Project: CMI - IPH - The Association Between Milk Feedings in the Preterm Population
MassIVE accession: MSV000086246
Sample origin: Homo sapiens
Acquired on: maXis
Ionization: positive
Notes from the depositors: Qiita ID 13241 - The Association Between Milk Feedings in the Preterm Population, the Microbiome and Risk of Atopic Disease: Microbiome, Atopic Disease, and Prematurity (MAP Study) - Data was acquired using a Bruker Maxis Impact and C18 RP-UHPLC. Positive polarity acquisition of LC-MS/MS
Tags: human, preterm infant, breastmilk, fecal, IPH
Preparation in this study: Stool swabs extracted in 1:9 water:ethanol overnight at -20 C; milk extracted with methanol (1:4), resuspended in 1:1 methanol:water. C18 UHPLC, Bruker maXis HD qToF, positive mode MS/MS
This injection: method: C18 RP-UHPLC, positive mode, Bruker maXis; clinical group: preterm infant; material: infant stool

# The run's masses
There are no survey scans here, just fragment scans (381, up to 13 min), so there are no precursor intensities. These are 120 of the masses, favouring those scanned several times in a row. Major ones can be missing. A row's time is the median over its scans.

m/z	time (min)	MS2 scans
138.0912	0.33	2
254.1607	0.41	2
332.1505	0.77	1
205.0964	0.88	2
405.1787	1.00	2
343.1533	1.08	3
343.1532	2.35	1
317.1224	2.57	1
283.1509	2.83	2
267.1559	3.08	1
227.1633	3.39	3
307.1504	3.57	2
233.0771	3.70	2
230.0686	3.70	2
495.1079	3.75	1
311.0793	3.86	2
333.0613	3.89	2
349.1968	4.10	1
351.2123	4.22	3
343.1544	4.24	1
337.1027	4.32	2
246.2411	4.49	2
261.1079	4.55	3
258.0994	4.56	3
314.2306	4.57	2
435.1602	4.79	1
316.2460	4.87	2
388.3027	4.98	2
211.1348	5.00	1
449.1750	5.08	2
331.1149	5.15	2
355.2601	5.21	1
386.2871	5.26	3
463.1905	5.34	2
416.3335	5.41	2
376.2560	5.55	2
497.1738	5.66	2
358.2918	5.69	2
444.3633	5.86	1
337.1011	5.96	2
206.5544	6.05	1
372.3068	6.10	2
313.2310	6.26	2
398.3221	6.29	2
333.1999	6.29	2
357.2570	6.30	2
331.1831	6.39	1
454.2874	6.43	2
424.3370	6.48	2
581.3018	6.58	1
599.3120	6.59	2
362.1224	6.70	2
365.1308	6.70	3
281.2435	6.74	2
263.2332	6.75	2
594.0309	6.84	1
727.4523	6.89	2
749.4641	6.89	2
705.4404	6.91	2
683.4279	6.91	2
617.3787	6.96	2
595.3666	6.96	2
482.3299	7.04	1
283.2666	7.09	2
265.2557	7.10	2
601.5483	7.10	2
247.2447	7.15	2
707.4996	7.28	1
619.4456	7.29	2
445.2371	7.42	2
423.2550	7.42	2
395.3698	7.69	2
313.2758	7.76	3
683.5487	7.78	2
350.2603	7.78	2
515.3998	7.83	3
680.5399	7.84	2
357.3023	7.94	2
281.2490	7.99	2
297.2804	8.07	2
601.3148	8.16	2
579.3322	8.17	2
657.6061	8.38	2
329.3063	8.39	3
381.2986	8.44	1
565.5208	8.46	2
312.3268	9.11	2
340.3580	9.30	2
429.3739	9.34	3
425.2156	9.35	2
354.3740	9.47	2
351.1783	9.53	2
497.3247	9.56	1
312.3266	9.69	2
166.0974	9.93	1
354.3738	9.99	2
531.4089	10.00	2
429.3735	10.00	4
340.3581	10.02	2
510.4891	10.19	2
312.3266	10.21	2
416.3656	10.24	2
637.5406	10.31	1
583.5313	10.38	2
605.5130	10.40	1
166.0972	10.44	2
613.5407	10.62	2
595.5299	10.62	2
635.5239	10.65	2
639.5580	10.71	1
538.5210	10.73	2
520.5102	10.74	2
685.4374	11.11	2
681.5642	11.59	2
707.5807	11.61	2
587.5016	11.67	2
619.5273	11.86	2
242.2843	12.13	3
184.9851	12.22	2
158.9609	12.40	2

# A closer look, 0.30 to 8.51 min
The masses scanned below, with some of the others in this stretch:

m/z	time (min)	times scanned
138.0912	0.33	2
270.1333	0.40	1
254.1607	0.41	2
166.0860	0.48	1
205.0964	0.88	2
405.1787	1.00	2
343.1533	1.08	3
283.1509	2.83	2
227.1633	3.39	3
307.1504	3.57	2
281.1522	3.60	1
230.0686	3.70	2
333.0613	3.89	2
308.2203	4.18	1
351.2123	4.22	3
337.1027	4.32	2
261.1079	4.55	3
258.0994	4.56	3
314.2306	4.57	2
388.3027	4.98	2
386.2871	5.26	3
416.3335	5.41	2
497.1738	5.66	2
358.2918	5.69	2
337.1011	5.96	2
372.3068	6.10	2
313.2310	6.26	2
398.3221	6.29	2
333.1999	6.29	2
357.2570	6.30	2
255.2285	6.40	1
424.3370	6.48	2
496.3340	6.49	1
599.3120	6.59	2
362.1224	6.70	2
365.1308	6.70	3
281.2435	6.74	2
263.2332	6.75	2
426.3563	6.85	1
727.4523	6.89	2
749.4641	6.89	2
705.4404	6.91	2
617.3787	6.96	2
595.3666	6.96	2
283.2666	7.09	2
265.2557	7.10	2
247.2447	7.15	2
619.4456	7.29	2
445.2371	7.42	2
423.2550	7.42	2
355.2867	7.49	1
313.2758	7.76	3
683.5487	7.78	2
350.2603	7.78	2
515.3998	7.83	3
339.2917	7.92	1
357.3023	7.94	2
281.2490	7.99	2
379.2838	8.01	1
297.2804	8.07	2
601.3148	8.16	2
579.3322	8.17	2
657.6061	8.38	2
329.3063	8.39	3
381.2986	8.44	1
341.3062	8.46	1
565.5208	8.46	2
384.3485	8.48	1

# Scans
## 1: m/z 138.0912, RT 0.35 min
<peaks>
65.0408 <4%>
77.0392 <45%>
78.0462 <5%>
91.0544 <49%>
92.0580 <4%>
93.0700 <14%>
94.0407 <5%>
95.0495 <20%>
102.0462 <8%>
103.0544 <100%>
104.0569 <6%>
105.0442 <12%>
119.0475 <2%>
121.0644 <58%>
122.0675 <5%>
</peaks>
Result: Ion formula C8H12NO+; adduct and structure open.
Assigned peaks:
77.0392 = C6H5+ loss of C2H7NO
91.0544 = C7H7+ loss of CH5NO
93.0700 = C7H9+ loss of CH3NO
95.0495 = C6H7O+ loss of C2H5N
103.0544 = C8H7+ loss of H2O + NH3
121.0644 = C8H9O+ loss of NH3

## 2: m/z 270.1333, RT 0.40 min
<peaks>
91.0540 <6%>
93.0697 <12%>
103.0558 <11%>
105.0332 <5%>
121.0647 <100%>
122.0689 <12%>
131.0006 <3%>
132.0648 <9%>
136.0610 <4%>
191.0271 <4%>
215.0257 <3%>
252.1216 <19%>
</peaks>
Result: Likely formula C13H19NO5 ([M+H]+, ion C13H20NO5+). Class: Phenols.
Assigned peaks:
91.0540 = C7H7+ loss of C6H13NO5
93.0697 = C7H9+ loss of C6H11NO5
103.0558 = C8H7+ loss of C5H13NO5
105.0332 = C7H5O+ loss of C6H15NO4
121.0647 = C8H9O+ loss of C5H11NO4
132.0648 = C5H10NO3+ loss of C8H10O2
136.0610 = C4H10NO4+ loss of C9H10O
252.1216 = C13H18NO4+ loss of H2O

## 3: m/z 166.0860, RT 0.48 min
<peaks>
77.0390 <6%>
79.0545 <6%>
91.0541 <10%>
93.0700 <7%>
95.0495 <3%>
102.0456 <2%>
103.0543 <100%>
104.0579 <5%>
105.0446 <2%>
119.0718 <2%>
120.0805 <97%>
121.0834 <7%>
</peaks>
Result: Phenylalanine, NC(Cc1ccccc1)C(=O)O; C9H11NO2, [M+H]+. No standard was run.
Assigned peaks:
77.0390 = C6H5+ phenyl
79.0545 = C6H7+ (*c1ccccc1)
91.0541 = C7H7+ benzyl/tropylium
93.0700 = C7H9+ (*Cc1ccccc1)
103.0543 = C8H7+ loss of CH5NO2
120.0805 = C8H10N+ phenylalanine immonium
Structure candidates for C9H11NO2 [M+H]+, most likely first:
Phenylalanine, NC(Cc1ccccc1)C(=O)O: 94%
something else: 6%

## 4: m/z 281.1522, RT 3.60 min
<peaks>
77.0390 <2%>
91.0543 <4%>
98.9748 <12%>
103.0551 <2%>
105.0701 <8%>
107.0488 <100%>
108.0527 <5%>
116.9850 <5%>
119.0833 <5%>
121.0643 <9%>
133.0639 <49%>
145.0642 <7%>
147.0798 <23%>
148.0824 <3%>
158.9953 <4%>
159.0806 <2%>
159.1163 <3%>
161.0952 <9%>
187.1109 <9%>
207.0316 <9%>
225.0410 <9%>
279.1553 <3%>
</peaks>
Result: Ion formula C19H21O2+; adduct and structure open.
Assigned peaks:
105.0701 = C8H9+ loss of C11H12O2
107.0488 = C7H7O+ loss of C12H14O
121.0643 = C8H9O+ loss of C11H12O
133.0639 = C9H9O+ loss of C10H12O
145.0642 = C10H9O+ loss of C9H12O
147.0798 = C10H11O+ loss of C9H10O
161.0952 = C11H13O+ loss of C8H8O
187.1109 = C13H15O+ loss of C6H6O
Structure candidates, most likely first:
4-[7-(4-hydroxyphenyl)hepta-1,6-dienyl]phenol, Oc1ccc(C=CCCCC=Cc2ccc(O)cc2)cc1 as [M+H]+: 7%
1,7-bis(4-hydroxyphenyl)-(6E)-6-hepten-3-ol, Oc1ccc(C=CCCC(O)CCc2ccc(O)cc2)cc1 as [M+H-H2O]+: 5%
something else: 88%

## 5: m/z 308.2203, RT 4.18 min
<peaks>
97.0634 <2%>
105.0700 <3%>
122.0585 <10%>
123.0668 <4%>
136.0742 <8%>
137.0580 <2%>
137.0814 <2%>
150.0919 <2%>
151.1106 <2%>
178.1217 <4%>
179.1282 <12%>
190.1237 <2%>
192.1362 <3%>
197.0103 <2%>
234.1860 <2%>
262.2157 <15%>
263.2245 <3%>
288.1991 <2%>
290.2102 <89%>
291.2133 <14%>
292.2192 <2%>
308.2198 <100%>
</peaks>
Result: Likely formula C18H29NO3 ([M+H]+, ion C18H30NO3+).
Assigned peaks:
122.0585 = C7H8NO+ loss of C11H22O2
136.0742 = C8H10NO+ loss of C10H20O2
178.1217 = C11H16NO+ loss of C7H14O2
262.2157 = C17H28NO+ loss of CH2O2
290.2102 = C18H28NO2+ loss of H2O
308.2198 = precursor
Structure candidates for C18H29NO3 [M+H]+, most likely first:
1-hydroxy-12-(5-hydroxy-6-methylpyridin-2-yl)dodecan-6-one, Cc1nc(CCCCCCC(=O)CCCCCO)ccc1O: 7%
CCCCCc1nc(CCCCCCCC(=O)O)ccc1O (in silico): 6%
something else: 87%

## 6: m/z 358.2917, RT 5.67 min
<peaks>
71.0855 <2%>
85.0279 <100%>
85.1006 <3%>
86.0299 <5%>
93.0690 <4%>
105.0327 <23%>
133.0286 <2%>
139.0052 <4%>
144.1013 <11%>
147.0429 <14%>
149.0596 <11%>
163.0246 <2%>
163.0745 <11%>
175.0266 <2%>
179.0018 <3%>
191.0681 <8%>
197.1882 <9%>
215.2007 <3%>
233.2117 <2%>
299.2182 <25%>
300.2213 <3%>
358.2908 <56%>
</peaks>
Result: Ion formula C20H40NO4+; adduct and structure open.
Assigned peaks:
85.0279 = C4H5O2+
105.0327 = C7H5O+
144.1013 = C7H14NO2+
149.0596 = C9H9O2+
163.0745 = C10H11O2+
197.1882 = C13H25O+ loss of C7H15NO3
299.2182 = C17H31O4+ loss of C3H9N
358.2908 = precursor

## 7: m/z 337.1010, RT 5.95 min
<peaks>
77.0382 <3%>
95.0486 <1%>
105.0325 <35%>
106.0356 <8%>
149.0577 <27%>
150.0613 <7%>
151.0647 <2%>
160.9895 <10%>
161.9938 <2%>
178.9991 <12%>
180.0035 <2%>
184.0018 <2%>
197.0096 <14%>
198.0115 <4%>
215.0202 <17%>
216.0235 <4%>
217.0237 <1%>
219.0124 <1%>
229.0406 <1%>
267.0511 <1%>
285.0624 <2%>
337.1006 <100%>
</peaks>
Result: [M+Na]+ of C18H18O5, probably Diethylene glycol dibenzoate, O=C(OCCOCCOC(=O)c1ccccc1)c1ccccc1. Class: Benzene and substituted derivatives.
Assigned peaks:
77.0382 = C6H5+ phenyl
149.0577 = C7H10NaO2+ loss of C11H8O3
337.1006 = precursor
Structure candidates for C18H18O5 [M+Na]+, most likely first:
Diethylene glycol dibenzoate, O=C(OCCOCCOC(=O)c1ccccc1)c1ccccc1: 88%
something else: 12%

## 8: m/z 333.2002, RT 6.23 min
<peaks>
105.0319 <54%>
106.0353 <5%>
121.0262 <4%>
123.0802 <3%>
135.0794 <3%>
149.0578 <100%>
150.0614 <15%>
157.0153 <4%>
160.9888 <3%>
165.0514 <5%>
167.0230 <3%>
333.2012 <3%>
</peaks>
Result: Likely formula C18H30O4 ([M+Na]+, ion C18H30NaO4+). Another ion of the same compound would help confirm this.
Assigned peaks:
121.0262 = C5H6NaO2+
165.0514 = C7H10NaO3+ loss of C11H20O
333.2012 = precursor

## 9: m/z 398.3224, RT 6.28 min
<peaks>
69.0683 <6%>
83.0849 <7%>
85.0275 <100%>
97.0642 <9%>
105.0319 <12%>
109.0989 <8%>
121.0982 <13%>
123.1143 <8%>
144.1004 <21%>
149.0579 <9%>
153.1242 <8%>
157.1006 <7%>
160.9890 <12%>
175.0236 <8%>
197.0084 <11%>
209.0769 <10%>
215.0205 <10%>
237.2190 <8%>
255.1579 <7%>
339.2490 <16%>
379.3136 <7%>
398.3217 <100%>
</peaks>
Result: Tentative composition C23H44NO4+.
Assigned peaks:
69.0683 = C5H9+
83.0849 = C6H11+
85.0275 = C4H5O2+
97.0642 = C6H9O+
105.0319 = C7H5O+
144.1004 = C7H14NO2+
149.0579 = C9H9O2+
157.1006 = C12H13+
237.2190 = C16H29O+ loss of C7H15NO3
255.1579 = C14H23O4+ loss of C9H21N
339.2490 = C20H35O4+ loss of C3H9N
398.3217 = precursor

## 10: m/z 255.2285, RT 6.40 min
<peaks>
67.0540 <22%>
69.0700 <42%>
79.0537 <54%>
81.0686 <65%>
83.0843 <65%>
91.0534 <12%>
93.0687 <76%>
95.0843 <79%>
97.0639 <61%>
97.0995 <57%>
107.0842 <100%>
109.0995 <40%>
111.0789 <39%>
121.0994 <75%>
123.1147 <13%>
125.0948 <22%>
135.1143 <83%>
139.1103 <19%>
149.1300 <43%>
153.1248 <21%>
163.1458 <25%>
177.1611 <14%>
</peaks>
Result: Ion formula C16H31O2+; adduct and structure open.
Assigned peaks:
67.0540 = C5H7+ loss of C11H24O2
69.0700 = C5H9+ loss of C11H22O2
79.0537 = C6H7+
81.0686 = C6H9+ loss of C10H22O2
83.0843 = C6H11+ loss of C10H20O2
91.0534 = C7H7+
93.0687 = C7H9+
95.0843 = C7H11+ loss of C9H20O2
97.0639 = C6H9O+ loss of C10H22O
97.0995 = C7H13+ loss of C9H18O2
107.0842 = C8H11+
109.0995 = C8H13+ loss of C8H18O2
111.0789 = C7H11O+ loss of C9H20O
121.0994 = C9H13+
125.0948 = C8H13O+ loss of C8H18O
139.1103 = C9H15O+ loss of C7H16O

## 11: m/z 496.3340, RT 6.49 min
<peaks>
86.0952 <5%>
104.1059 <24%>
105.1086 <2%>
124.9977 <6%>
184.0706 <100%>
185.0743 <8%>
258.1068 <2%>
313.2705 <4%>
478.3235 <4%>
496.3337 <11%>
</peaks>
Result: Ion formula C24H51NO7P+; adduct and structure open.

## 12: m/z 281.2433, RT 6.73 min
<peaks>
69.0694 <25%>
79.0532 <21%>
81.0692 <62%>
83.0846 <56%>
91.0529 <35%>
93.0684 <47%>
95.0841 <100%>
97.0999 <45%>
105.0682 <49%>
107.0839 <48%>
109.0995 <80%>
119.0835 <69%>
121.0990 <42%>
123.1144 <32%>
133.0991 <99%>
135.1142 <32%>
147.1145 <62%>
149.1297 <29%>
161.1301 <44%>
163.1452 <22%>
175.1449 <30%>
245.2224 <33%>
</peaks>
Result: Ion formula C18H33O2+; adduct and structure open.
Assigned peaks:
69.0694 = C5H9+
79.0532 = C6H7+
81.0692 = C6H9+
83.0846 = C6H11+ loss of C12H22O2
91.0529 = C7H7+
93.0684 = C7H9+ loss of C11H24O2
95.0841 = C7H11+ loss of C11H22O2
97.0999 = C7H13+ loss of C11H20O2
105.0682 = C8H9+
107.0839 = C8H11+ loss of C10H22O2
109.0995 = C8H13+ loss of C10H20O2

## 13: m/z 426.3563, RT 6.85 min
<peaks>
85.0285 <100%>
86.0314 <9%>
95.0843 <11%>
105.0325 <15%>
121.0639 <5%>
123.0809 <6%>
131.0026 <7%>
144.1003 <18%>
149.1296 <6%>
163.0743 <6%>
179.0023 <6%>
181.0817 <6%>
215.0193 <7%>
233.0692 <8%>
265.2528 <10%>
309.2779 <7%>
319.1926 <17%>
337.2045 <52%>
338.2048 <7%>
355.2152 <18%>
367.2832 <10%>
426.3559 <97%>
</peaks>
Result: Ion formula C25H48NO4+; adduct and structure open.
Assigned peaks:
85.0285 = C4H5O2+
95.0843 = C7H11+
105.0325 = C7H5O+
121.0639 = C8H9O+
123.0809 = C8H11O+
144.1003 = C7H14NO2+
163.0743 = C10H11O2+
265.2528 = C18H33O+ loss of C7H15NO3
309.2779 = C20H37O2+ loss of C5H11NO2
367.2832 = C22H39O4+ loss of C3H9N
426.3559 = precursor

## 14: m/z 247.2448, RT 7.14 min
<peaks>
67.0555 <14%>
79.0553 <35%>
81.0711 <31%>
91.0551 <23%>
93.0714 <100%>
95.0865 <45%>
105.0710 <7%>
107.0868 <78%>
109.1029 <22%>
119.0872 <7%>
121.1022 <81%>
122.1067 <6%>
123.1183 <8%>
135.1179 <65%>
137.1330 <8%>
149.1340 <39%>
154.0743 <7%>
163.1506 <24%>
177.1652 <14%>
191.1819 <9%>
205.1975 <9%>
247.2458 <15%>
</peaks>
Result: Ion formula C18H31+; adduct and structure open.
Assigned peaks:
67.0555 = C5H7+ loss of C13H24
79.0553 = C6H7+ loss of C12H24
81.0711 = C6H9+ loss of C12H22
91.0551 = C7H7+ loss of C11H24
93.0714 = C7H9+ loss of C11H22
95.0865 = C7H11+ loss of C11H20
105.0710 = C8H9+ loss of C10H22
107.0868 = C8H11+ loss of C10H20
109.1029 = C8H13+ loss of C10H18
119.0872 = C9H11+ loss of C9H20
121.1022 = C9H13+ loss of C9H18
123.1183 = C9H15+ loss of C9H16
135.1179 = C10H15+ loss of C8H16
137.1330 = C10H17+ loss of C8H14
149.1340 = C11H17+ loss of C7H14
177.1652 = C13H21+ loss of C5H10

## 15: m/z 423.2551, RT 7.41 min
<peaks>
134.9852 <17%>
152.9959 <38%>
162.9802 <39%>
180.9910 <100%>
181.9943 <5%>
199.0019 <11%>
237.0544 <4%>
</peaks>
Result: [M+H]+ of C20H39O7P; best candidate, uncertain: dibutyl 2-dibutoxyphosphorylbutanedioate, CCCCOC(=O)CC(C(=O)OCCCC)P(=O)(OCCCC)OCCCC. Another ion of the same compound would help confirm this.
Assigned peaks:
134.9852 = C3H4O4P+
152.9959 = C3H6O5P+
162.9802 = C4H4O5P+
180.9910 = C4H6O6P+

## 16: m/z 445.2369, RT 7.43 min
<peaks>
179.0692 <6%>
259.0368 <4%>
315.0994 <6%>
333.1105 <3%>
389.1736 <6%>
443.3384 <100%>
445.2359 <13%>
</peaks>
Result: Comes out with scan 15, and the two masses fit one molecule, C20H39O7P, as [M+H]+ there and [M+Na]+ here. The ion is then C20H39NaO7P+.

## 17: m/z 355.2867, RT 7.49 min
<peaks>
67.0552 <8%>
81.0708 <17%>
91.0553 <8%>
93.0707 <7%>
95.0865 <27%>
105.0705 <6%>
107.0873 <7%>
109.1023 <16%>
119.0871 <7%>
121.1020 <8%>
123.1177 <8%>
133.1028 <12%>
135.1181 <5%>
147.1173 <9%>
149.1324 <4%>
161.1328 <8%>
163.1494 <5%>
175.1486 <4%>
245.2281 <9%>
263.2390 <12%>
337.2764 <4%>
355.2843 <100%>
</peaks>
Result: Tentative composition C21H39O4+. This scan alone may not settle the call.
Assigned peaks:
67.0552 = C5H7+
81.0708 = C6H9+
91.0553 = C7H7+
93.0707 = C7H9+
95.0865 = C7H11+
105.0705 = C8H9+
107.0873 = C8H11+
109.1023 = C8H13+
119.0871 = C9H11+
121.1020 = C9H13+
123.1177 = C9H15+
133.1028 = C10H13+
135.1181 = C10H15+
147.1173 = C11H15+
149.1324 = C11H17+
161.1328 = C12H17+
163.1494 = C12H19+ loss of C9H20O4
175.1486 = C13H19+
245.2281 = C18H29+
263.2390 = C18H31O+ loss of C3H8O3
337.2764 = C21H37O3+ loss of H2O
355.2843 = precursor
Structure candidates for C21H38O4 [M+H]+, most likely first:
oxiran-2-ylmethyl 8-(3-octyloxiran-2-yl)octanoate, CCCCCCCCC1OC1CCCCCCCC(=O)OCC1CO1: 8%
something else: 92%

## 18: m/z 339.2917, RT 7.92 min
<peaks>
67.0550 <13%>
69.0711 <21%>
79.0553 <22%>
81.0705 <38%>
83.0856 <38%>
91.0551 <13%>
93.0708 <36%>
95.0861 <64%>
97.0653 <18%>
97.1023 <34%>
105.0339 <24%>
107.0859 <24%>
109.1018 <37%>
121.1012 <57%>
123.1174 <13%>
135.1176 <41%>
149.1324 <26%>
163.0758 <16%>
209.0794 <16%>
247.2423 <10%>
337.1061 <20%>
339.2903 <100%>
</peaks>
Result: Likely formula C21H40O4 ([M+H-H2O]+, ion C21H39O3+).
Assigned peaks:
67.0550 = C5H7+
69.0711 = C5H9+
79.0553 = C6H7+
81.0705 = C6H9+
83.0856 = C6H11+
91.0551 = C7H7+
93.0708 = C7H9+
95.0861 = C7H11+
97.0653 = C6H9O+
97.1023 = C7H13+
105.0339 = C7H5O+
107.0859 = C8H11+
109.1018 = C8H13+
121.1012 = C9H13+
123.1174 = C9H15+
135.1176 = C10H15+
149.1324 = C11H17+ loss of C10H22O3
247.2423 = C18H31+ loss of C3H8O3
339.2903 = precursor

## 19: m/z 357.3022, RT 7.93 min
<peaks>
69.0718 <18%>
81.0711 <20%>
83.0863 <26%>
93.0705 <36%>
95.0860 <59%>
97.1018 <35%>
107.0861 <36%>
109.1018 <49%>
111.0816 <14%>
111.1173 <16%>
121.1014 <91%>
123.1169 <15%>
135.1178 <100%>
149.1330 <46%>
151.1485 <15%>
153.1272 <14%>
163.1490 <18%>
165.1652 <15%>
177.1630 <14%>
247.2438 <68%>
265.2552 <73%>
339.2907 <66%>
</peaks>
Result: Comes out with scan 18, and the two masses fit one molecule, C21H40O4, as [M+H-H2O]+ there and [M+H]+ here. So this ion is probably C21H41O4+.
Assigned peaks:
69.0718 = C5H9+
81.0711 = C6H9+
83.0863 = C6H11+
93.0705 = C7H9+
95.0860 = C7H11+
97.1018 = C7H13+
107.0861 = C8H11+
109.1018 = C8H13+
111.0816 = C7H11O+
111.1173 = C8H15+
121.1014 = C9H13+
123.1169 = C9H15+
135.1178 = C10H15+
149.1330 = C11H17+
151.1485 = C11H19+
153.1272 = C10H17O+
163.1490 = C12H19+
165.1652 = C12H21+ loss of C9H20O4
177.1630 = C13H21+
247.2438 = C18H31+
265.2552 = C18H33O+ loss of C3H8O3
339.2907 = C21H39O3+ loss of H2O

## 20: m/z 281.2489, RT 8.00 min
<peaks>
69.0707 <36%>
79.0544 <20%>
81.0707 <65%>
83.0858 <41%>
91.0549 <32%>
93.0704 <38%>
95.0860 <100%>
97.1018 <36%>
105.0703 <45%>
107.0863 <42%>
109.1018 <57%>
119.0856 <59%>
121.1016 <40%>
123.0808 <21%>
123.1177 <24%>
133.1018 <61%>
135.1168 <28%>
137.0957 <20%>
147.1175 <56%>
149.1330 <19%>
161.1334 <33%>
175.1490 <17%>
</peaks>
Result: Tentatively the lipid FA 18:1;O (C18H34O3, [M+H-H2O]+).
Assigned peaks:
69.0707 = C5H9+
79.0544 = C6H7+
81.0707 = C6H9+
83.0858 = C6H11+ loss of C12H22O2
91.0549 = C7H7+
93.0704 = C7H9+ loss of C11H24O2
95.0860 = C7H11+ loss of C11H22O2
97.1018 = C7H13+ loss of C11H20O2
105.0703 = C8H9+
107.0863 = C8H11+ loss of C10H22O2
109.1018 = C8H13+ loss of C10H20O2
119.0856 = C9H11+
121.1016 = C9H13+ loss of C9H20O2
123.0808 = C8H11O+ loss of C10H22O
123.1177 = C9H15+ loss of C9H18O2
133.1018 = C10H13+
135.1168 = C10H15+ loss of C8H18O2
137.0957 = C9H13O+ loss of C9H20O
147.1175 = C11H15+
149.1330 = C11H17+ loss of C7H16O2

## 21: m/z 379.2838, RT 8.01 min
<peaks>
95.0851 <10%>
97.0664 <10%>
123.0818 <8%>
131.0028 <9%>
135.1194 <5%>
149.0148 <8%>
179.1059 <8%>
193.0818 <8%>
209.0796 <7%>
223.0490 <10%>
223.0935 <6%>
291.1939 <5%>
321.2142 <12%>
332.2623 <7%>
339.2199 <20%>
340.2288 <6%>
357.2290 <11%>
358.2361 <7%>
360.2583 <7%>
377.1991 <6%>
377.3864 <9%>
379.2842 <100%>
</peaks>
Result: Ion formula C21H40NaO4+; adduct and structure open. Another ion of the same compound would help confirm this.

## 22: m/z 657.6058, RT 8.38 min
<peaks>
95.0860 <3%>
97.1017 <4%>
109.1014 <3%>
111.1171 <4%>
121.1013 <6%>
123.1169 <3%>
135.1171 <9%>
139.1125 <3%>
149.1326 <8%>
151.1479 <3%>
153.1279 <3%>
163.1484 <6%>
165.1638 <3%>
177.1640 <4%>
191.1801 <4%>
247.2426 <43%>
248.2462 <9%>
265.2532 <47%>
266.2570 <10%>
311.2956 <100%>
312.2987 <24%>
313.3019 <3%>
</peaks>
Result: Ion formula C40H81O6+; adduct and structure open.
Assigned peaks:
97.1017 = C7H13+
111.1171 = C8H15+
121.1013 = C9H13+
135.1171 = C10H15+
149.1326 = C11H17+
163.1484 = C12H19+
177.1640 = C13H21+
247.2426 = C18H31+
265.2532 = C18H33O+
311.2956 = C20H39O2+

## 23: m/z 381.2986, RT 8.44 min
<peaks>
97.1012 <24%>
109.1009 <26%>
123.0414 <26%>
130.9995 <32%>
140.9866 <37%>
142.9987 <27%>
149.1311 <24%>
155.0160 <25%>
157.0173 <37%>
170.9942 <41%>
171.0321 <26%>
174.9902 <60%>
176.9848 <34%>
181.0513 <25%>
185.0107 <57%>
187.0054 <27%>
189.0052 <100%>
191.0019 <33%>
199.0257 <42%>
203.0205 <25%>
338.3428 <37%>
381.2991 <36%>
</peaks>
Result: Tentative composition C21H42NaO4+. Another ion of the same compound would help confirm this. Much of the strong signal is not assigned to this ion.

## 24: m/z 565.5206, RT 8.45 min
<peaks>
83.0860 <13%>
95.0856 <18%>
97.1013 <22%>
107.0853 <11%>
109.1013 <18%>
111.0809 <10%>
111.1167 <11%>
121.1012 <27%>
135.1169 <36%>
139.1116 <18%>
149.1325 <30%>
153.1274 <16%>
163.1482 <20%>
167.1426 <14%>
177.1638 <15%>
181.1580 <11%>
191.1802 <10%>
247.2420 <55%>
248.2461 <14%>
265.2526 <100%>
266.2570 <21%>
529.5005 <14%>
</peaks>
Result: Ion formula C36H69O4+; adduct and structure open. Class: Fatty Acyls.
Assigned peaks:
83.0860 = C6H11+
95.0856 = C7H11+
97.1013 = C7H13+
107.0853 = C8H11+
109.1013 = C8H13+
111.0809 = C7H11O+
111.1167 = C8H15+
121.1012 = C9H13+
135.1169 = C10H15+
139.1116 = C9H15O+
149.1325 = C11H17+
153.1274 = C10H17O+
163.1482 = C12H19+
167.1426 = C11H19O+
177.1638 = C13H21+
181.1580 = C12H21O+
191.1802 = C14H23+
247.2420 = C18H31+
265.2526 = C18H33O+
529.5005 = C36H65O2+ loss of 2 H2O

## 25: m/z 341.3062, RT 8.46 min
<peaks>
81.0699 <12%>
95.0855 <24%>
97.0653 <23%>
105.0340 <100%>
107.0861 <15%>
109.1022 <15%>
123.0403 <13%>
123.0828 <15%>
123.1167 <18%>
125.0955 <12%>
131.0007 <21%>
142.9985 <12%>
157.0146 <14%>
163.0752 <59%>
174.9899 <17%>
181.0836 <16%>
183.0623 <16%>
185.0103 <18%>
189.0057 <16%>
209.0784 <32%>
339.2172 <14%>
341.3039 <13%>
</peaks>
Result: Tentative composition C21H41O3+. This scan alone may not settle the call.

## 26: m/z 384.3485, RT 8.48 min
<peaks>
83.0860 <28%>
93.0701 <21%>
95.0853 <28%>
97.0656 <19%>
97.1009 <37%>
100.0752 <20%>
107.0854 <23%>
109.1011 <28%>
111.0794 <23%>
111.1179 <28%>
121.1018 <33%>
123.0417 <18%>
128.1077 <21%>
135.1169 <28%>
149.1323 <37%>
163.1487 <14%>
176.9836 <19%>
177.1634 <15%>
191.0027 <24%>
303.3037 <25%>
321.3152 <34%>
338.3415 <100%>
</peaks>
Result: Likely formula C23H45NO3 ([M+H]+, ion C23H46NO3+).
Assigned peaks:
83.0860 = C6H11+
93.0701 = C7H9+
95.0853 = C7H11+
97.0656 = C6H9O+
97.1009 = C7H13+
100.0752 = C5H10NO+
107.0854 = C8H11+
109.1011 = C8H13+
111.0794 = C7H11O+
111.1179 = C8H15+
121.1018 = C9H13+
128.1077 = C7H14NO+
135.1169 = C10H15+
149.1323 = C11H17+
163.1487 = C12H19+
177.1634 = C13H21+
303.3037 = C22H39+
321.3152 = C22H41O+ loss of CH5NO2
338.3415 = C22H44NO+ loss of CH2O2
Structure candidates for C23H45NO3 [M+H]+, most likely first:
23-amino-23-oxotricosanoic acid, NC(=O)CCCCCCCCCCCCCCCCCCCCCC(=O)O: 25%
something else: 75%

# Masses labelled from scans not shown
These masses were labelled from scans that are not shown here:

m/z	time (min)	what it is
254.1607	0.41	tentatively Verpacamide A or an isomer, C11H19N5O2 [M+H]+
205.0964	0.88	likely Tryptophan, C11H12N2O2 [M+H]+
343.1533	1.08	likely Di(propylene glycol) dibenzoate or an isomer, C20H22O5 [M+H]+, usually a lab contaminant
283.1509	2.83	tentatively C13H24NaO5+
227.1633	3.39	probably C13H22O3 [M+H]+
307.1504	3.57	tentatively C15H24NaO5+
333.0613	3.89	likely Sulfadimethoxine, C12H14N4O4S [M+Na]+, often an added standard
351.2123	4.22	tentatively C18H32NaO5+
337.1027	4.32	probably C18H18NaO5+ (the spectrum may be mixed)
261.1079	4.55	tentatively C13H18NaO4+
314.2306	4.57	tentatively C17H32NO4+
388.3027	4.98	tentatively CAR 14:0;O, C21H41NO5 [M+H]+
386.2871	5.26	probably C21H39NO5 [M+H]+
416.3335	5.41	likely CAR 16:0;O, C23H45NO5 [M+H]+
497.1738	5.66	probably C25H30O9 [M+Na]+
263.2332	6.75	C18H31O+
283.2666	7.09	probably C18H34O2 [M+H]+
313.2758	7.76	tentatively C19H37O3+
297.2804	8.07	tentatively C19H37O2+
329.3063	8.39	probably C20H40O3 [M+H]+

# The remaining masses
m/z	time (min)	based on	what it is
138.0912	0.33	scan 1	C8H12NO+
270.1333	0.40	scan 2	probably C13H19NO5 [M+H]+
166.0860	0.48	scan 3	Phenylalanine, C9H11NO2 [M+H]+
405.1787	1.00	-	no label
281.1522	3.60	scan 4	C19H21O2+
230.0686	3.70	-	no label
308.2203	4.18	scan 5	probably C18H29NO3 [M+H]+
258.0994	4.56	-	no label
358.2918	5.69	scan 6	C20H40NO4+
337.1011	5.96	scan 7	likely Diethylene glycol dibenzoate, C18H18O5 [M+Na]+, usually a lab contaminant
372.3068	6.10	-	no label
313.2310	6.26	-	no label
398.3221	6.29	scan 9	tentatively C23H44NO4+
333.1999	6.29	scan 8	probably C18H30O4 [M+Na]+
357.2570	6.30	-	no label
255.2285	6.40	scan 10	C16H31O2+
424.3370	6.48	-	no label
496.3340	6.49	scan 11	probably C24H51NO7P+
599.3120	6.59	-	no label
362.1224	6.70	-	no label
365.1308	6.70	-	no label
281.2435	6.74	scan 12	C18H33O2+
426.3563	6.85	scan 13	C25H48NO4+
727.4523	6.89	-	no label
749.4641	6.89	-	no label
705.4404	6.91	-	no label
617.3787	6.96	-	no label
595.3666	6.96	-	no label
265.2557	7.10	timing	probably [M+H-H2O]+ of the molecule that gives 283.2666 (C18H34O2)
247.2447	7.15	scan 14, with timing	probably [M+H-2H2O]+ of the molecule that gives 283.2666 (C18H34O2)
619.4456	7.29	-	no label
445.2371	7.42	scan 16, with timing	probably [M+Na]+ of the molecule that gives 423.2550 (tentatively dibutyl 2-dibutoxyphosphorylbutanedioate), usually a lab contaminant
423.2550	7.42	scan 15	tentatively dibutyl 2-dibutoxyphosphorylbutanedioate, C20H39O7P [M+H]+, usually a lab contaminant
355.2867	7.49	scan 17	tentatively C21H39O4+
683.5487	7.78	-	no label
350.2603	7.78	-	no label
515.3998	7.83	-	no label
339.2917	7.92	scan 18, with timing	probably [M+H-H2O]+ of the molecule that gives 357.3023 (C21H40O4)
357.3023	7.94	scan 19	probably C21H40O4 [M+H]+
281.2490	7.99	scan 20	tentatively FA 18:1;O, C18H34O3 [M+H-H2O]+
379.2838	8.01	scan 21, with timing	probably [M+Na]+ of the molecule that gives 357.3023 (C21H40O4)
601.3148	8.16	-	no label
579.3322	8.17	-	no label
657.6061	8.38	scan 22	C40H81O6+
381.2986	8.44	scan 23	tentatively C21H42NaO4+ (the spectrum may be mixed)
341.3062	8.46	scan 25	tentatively C21H41O3+
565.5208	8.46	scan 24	C36H69O4+
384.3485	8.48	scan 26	probably C23H45NO3 [M+H]+

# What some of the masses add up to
- At 7.09 min, 3 masses probably come from one molecule, C18H34O2: 283.2666 [M+H]+, 265.2557 [M+H-H2O]+ and 247.2447 [M+H-2H2O]+.
- At 7.42 min, 2 masses probably come from one molecule, tentatively dibutyl 2-dibutoxyphosphorylbutanedioate (C20H39O7P), usually a lab contaminant: 423.2550 [M+H]+ and 445.2371 [M+Na]+.
- At 7.94 min, 3 masses probably come from one molecule, C21H40O4: 357.3023 [M+H]+, 379.2838 [M+Na]+ and 339.2917 [M+H-H2O]+.